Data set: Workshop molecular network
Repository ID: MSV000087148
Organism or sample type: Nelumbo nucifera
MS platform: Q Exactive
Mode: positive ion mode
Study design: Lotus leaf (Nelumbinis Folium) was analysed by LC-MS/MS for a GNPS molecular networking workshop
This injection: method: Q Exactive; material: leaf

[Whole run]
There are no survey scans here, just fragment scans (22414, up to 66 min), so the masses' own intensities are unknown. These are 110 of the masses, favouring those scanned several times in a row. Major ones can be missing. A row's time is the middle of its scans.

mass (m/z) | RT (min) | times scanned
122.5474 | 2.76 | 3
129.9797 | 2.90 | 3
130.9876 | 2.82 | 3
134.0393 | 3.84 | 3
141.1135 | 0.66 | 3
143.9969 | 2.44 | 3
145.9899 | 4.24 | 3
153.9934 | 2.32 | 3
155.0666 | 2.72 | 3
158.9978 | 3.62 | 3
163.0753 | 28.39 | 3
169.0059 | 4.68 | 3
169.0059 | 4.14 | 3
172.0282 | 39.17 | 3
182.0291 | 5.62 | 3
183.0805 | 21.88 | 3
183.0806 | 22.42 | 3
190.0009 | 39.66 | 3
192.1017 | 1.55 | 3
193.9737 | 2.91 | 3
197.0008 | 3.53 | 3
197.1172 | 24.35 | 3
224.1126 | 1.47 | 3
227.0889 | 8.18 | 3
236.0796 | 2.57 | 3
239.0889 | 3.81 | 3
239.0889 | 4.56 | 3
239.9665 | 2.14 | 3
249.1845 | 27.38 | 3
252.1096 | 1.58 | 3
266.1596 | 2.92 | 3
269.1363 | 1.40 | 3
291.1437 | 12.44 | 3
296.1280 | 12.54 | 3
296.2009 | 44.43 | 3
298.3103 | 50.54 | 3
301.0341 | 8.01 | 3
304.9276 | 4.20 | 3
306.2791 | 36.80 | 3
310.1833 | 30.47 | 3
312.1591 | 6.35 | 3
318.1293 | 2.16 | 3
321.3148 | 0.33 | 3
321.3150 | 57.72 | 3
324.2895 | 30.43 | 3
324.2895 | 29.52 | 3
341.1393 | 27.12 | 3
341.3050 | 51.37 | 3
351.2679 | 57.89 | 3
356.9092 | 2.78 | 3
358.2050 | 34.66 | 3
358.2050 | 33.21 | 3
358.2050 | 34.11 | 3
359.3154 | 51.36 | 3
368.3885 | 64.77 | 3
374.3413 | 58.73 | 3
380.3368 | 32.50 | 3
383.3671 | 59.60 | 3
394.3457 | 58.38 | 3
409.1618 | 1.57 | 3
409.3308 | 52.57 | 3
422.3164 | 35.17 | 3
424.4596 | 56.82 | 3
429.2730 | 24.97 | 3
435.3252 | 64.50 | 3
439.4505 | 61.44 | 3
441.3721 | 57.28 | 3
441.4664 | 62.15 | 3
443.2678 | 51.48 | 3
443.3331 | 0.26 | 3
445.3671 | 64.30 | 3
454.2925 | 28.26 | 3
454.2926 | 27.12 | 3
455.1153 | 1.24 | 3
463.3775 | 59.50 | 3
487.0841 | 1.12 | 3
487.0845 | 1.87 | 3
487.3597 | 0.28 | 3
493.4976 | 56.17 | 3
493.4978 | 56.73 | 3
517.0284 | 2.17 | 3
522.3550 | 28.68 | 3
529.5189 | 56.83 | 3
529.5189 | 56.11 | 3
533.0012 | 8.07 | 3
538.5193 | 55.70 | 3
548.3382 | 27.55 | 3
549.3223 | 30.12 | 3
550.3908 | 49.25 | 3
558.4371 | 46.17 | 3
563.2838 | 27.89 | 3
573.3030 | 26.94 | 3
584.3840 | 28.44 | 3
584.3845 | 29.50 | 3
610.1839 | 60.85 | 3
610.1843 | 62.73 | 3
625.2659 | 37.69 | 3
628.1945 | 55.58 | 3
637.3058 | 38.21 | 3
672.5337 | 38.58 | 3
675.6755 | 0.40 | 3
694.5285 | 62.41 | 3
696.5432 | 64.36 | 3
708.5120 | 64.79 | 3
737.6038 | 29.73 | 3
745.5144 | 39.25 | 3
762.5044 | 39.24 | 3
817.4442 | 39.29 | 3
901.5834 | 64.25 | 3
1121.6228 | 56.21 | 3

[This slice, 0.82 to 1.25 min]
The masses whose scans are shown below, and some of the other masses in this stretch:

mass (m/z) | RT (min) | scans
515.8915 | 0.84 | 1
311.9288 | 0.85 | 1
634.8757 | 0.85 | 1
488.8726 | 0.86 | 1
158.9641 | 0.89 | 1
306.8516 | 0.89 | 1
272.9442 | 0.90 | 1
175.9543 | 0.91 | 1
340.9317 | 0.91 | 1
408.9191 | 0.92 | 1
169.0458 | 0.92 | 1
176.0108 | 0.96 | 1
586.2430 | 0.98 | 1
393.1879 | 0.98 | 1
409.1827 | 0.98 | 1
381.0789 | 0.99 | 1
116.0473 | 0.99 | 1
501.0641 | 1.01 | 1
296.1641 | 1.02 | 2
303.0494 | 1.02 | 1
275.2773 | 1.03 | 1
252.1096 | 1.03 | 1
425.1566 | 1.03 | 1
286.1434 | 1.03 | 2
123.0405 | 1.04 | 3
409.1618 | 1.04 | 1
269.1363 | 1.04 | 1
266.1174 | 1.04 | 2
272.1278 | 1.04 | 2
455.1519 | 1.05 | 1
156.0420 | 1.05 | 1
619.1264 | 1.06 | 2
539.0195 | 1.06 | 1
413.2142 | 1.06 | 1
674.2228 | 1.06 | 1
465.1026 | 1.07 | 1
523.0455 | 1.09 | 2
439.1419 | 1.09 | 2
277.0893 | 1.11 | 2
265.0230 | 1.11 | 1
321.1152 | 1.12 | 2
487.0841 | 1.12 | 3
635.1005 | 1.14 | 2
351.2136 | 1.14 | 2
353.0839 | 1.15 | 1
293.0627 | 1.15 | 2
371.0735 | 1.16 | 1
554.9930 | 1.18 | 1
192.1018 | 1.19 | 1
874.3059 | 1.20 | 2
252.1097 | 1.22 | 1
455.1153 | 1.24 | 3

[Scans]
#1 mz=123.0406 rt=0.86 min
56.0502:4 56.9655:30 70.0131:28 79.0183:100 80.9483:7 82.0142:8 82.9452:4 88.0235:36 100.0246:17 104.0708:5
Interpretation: Probably not a sample metabolite as such: magnesium adduct ion, MgC4H7N2O+. This scan alone may not settle the call. Estimated probability 0.73.

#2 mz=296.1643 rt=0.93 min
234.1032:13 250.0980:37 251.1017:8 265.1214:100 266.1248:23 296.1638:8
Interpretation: Ion formula C19H22NO2+; adduct and structure open.

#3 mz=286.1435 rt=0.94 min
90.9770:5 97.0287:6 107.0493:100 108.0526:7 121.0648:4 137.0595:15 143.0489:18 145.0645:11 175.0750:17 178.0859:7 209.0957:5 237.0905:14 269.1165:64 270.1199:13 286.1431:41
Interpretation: [M+H]+, C17H19NO3, COc1cc2c(cc1O)C(Cc1ccc(O)cc1)NCC2, Coclaurine [level 2].
Fragment ions: 107.0493 C7H7O+ hydroxybenzyl; 121.0648 C8H9O+ loss of C9H11NO2; 137.0595 C8H9O2+ loss of C9H11NO; 143.0489 C10H7O+ loss of C7H13NO2; 145.0645 C10H9O+ loss of C7H11NO2; 175.0750 C11H11O2+ loss of C6H9NO; 178.0859 C10H12NO2+ (*C1NCCc2cc(OC)c(O)cc21); 209.0957 C15H13O+ loss of C2H7NO2; 237.0905 C16H13O2+; 286.1431 C17H20NO3+ precursor

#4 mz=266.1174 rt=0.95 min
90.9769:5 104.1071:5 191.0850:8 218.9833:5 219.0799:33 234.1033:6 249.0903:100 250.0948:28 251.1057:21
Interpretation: Ion formula C17H16NO2+; adduct and structure open. Estimated probability 1.00. Class: Aporphines.
Fragment ions: 191.0850 C15H11+ loss of C2H5NO2; 219.0799 C16H11O+ loss of CH5NO; 249.0903 C17H13O2+ loss of NH3

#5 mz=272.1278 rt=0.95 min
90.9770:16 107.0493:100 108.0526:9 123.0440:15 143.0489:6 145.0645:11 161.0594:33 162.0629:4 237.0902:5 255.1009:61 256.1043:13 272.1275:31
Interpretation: Neutral formula C16H17NO3 ([M+H]+); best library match Higenamine, SMILES Oc1ccc(CC2NCCc3cc(O)c(O)cc32)cc1.
Fragment ions: 107.0493 C7H7O+ hydroxybenzyl; 123.0440 C7H7O2+ loss of C9H11NO; 143.0489 C10H7O+ loss of C6H11NO2; 145.0645 C10H9O+ loss of C6H9NO2; 161.0594 C10H9O2+ loss of C6H9NO; 255.1009 C16H15O3+ loss of NH3; 272.1275 C16H18NO3+ precursor

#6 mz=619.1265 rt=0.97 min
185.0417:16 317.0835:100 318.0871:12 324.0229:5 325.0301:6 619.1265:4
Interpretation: Ion formula C26H28NaO16+; adduct and structure open.

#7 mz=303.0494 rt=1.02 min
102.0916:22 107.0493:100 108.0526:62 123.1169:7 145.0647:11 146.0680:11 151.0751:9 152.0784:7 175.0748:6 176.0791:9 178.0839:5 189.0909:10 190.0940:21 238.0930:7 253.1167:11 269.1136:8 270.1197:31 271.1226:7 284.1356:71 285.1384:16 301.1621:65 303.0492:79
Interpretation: Fragments with one fitting formula: 145.0647 C10H9O+, 107.0493 C7H7O+, 102.0916 C5H12NO+.

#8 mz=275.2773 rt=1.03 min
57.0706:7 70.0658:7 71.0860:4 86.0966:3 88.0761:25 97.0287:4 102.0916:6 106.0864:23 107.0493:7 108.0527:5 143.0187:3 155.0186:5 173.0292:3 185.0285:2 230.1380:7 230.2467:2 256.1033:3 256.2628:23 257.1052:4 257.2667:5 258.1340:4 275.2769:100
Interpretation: Fragments with one fitting formula: 71.0860 C5H11+.

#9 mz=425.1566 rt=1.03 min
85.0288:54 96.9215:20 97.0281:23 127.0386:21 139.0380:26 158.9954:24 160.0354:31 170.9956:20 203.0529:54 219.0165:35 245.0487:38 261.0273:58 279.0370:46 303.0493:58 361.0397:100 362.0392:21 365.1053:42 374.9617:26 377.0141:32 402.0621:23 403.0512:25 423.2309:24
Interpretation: Fragments with one fitting formula: 97.0281 C5H5O2+, 85.0288 C4H5O2+.

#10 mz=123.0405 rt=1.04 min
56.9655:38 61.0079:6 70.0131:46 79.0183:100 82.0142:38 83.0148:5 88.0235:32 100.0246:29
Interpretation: Probably not a sample metabolite as such: magnesium adduct ion, MgC4H7N2O+. Estimated probability 0.75.

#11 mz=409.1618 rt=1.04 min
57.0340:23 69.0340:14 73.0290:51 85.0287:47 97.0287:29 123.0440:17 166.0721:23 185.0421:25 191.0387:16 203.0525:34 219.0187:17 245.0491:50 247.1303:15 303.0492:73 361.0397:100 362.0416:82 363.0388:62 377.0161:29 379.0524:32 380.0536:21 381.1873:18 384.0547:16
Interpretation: Fragments with one fitting formula: 166.0721 C6H8N5O+, 123.0440 C7H7O2+, 97.0287 C5H5O2+, 85.0287 C4H5O2+, 69.0340 C4H5O+, 57.0340 C3H5O+.

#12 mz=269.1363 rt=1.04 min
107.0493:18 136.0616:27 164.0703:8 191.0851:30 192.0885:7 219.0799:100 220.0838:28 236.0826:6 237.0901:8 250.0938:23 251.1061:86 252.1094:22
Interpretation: Probably not a sample metabolite as such: calcium adduct ion, CaC12H25N2S+. Estimated probability 0.59.

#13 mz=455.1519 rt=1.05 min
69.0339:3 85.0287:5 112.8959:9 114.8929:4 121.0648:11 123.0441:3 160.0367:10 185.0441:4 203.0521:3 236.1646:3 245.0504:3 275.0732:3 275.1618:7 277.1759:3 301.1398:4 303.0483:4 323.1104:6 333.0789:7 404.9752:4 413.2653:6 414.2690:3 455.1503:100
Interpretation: Best ion formula, uncertain: C19H28NaO11+. Estimated probability 0.86.
Fragment ions: 69.0339 C4H5O+; 85.0287 C4H5O2+; 121.0648 C8H9O+; 123.0441 C7H7O2+; 185.0441 C8H9O5+; 203.0521 C6H12NaO6+; 245.0504 C6H13O10+; 275.0732 C9H16NaO8+ loss of C10H12O3; 275.1618 C15H24NaO3+ loss of C4H4O8; 323.1104 C14H20NaO7+ loss of C5H8O4; 333.0789 C11H18NaO10+ loss of C8H10O; 455.1503 C19H28NaO11+ precursor

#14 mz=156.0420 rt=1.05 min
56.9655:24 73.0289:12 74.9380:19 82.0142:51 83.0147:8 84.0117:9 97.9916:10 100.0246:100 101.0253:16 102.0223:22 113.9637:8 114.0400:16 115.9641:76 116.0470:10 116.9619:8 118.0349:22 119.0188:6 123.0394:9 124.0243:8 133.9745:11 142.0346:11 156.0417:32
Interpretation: Fragments with one fitting formula: 73.0289 C3H5O2+.

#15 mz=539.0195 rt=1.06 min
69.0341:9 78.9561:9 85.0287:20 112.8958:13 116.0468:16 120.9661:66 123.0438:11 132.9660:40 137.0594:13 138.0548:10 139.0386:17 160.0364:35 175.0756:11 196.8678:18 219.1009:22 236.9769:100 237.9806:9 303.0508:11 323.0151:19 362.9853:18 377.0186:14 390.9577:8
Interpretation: Ion formula C21H17KNaO13+; adduct and structure open. Another ion of the same compound would help confirm this. Much of the strong signal is not assigned to this ion.

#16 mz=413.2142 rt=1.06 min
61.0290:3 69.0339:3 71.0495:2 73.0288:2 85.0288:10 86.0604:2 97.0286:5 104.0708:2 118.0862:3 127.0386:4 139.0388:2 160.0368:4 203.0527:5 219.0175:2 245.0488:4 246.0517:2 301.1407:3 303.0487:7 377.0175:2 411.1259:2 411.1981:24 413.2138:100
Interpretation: Best ion formula, uncertain: C19H34NaO8+. Estimated probability 0.81.
Fragment ions: 61.0290 C2H5O2+; 69.0339 C4H5O+; 71.0495 C4H7O+; 73.0288 C3H5O2+; 85.0288 C4H5O2+; 97.0286 C5H5O2+; 127.0386 C6H7O3+; 139.0388 C7H7O3+; 203.0527 C6H12NaO6+; 413.2138 C19H34NaO8+ precursor

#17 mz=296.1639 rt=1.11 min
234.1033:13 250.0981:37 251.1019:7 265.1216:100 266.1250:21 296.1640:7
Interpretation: Ion formula C19H22NO2+; adduct and structure open. Estimated probability 1.00. Class: Aporphines.
Fragment ions: 234.1033 C17H14O+•; 250.0981 C17H14O2+•; 265.1216 C18H17O2+ loss of CH5N; 296.1640 C19H22NO2+ precursor

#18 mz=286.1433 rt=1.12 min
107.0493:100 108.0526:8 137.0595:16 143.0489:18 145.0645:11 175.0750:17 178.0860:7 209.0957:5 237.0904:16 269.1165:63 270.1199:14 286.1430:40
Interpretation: Coclaurine, C17H19NO3, [M+H]+, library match (level 2). SMILES COc1cc2c(cc1O)C(Cc1ccc(O)cc1)NCC2.
Fragment ions: 107.0493 C7H7O+ hydroxybenzyl; 137.0595 C8H9O2+ loss of C9H11NO; 143.0489 C10H7O+ loss of C7H13NO2; 145.0645 C10H9O+ loss of C7H11NO2; 175.0750 C11H11O2+ loss of C6H9NO; 178.0860 C10H12NO2+ (*C1NCCc2cc(OC)c(O)cc21); 209.0957 C15H13O+ loss of C2H7NO2; 237.0904 C16H13O2+; 286.1430 C17H20NO3+ precursor

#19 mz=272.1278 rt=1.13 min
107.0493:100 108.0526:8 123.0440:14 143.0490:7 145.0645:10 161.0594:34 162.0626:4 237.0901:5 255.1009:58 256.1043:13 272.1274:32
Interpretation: Higenamine, C16H17NO3, [M+H]+, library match (level 2). SMILES Oc1ccc(CC2NCCc3cc(O)c(O)cc32)cc1. Compound class: Isoquinolines and derivatives.
Fragment ions: 107.0493 C7H7O+ hydroxybenzyl; 123.0440 C7H7O2+ loss of C9H11NO; 143.0490 C10H7O+ loss of C6H11NO2; 145.0645 C10H9O+ loss of C6H9NO2; 161.0594 C10H9O2+ loss of C6H9NO; 272.1274 C16H18NO3+ precursor

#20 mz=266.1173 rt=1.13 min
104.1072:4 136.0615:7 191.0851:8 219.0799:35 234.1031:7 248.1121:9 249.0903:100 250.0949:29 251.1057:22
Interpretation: Ion formula C17H16NO2+; adduct and structure open. Estimated probability 1.00. Class: Aporphines.
Fragment ions: 191.0851 C15H11+ loss of C2H5NO2; 219.0799 C16H11O+ loss of CH5NO; 249.0903 C17H13O2+ loss of NH3

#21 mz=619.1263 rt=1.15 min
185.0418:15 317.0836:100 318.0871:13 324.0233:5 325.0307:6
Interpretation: Ion formula C26H28NaO16+; adduct and structure open.

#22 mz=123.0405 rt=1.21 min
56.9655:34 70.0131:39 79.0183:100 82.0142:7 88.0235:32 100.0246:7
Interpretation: Probably not a sample metabolite as such: magnesium adduct ion, MgC4H7N2O+. Estimated probability 0.75.

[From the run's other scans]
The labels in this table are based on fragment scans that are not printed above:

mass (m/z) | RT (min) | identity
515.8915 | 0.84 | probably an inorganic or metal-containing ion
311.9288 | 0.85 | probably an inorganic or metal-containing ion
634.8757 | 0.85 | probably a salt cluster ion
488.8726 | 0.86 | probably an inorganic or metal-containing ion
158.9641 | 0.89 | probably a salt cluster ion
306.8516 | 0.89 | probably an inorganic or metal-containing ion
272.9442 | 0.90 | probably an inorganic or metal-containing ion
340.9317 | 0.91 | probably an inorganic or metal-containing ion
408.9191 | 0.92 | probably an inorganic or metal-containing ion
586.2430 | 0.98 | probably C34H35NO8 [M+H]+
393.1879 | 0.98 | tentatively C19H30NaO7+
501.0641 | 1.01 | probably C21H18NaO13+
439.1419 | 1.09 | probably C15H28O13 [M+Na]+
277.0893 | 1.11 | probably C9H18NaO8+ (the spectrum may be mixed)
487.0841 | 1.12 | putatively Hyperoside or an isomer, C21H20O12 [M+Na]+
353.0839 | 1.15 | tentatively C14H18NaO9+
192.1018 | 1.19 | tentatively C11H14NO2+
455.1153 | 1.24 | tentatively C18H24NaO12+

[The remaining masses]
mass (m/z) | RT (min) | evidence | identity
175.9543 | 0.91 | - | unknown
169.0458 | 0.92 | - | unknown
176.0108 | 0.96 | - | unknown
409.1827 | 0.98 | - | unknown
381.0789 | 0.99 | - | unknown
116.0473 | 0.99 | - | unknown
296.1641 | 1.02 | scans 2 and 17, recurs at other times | probably C19H22NO2+ (perhaps background, or a peak's tail)
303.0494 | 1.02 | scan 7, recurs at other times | unknown (perhaps background, or a peak's tail)
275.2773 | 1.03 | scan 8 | unknown
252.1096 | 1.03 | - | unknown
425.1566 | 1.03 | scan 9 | unknown
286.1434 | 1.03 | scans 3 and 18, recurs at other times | putatively Coclaurine, C17H19NO3 [M+H]+ (perhaps background, or a peak's tail)
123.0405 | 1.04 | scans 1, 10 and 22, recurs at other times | probably a magnesium adduct ion (perhaps background, or a peak's tail)
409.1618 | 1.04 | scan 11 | unknown
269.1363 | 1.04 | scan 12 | probably a calcium adduct ion
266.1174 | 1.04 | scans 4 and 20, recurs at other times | C17H16NO2+ (perhaps background, or a peak's tail)
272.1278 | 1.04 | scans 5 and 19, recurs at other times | putatively Higenamine, C16H17NO3 [M+H]+ (perhaps background, or a peak's tail)
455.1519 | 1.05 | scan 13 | tentatively C19H28NaO11+
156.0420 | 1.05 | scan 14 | unknown
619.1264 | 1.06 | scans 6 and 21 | probably C26H28NaO16+
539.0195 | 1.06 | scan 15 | probably C21H17KNaO13+ (the spectrum may be mixed)
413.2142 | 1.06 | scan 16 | tentatively C19H34NaO8+
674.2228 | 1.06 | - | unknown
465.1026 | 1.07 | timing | probably [M+H]+ of the molecule that gives 487.0841 (putatively Hyperoside or an isomer)
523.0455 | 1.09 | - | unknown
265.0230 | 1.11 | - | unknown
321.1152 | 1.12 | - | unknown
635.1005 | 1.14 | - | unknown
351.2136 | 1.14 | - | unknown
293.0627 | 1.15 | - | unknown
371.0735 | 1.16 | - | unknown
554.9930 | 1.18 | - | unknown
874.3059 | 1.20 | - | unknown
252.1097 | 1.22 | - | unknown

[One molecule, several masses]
- At 1.12 min, 2 masses probably come from one molecule, putatively Hyperoside or an isomer (C21H20O12): 487.0841 [M+Na]+ and 465.1026 [M+H]+.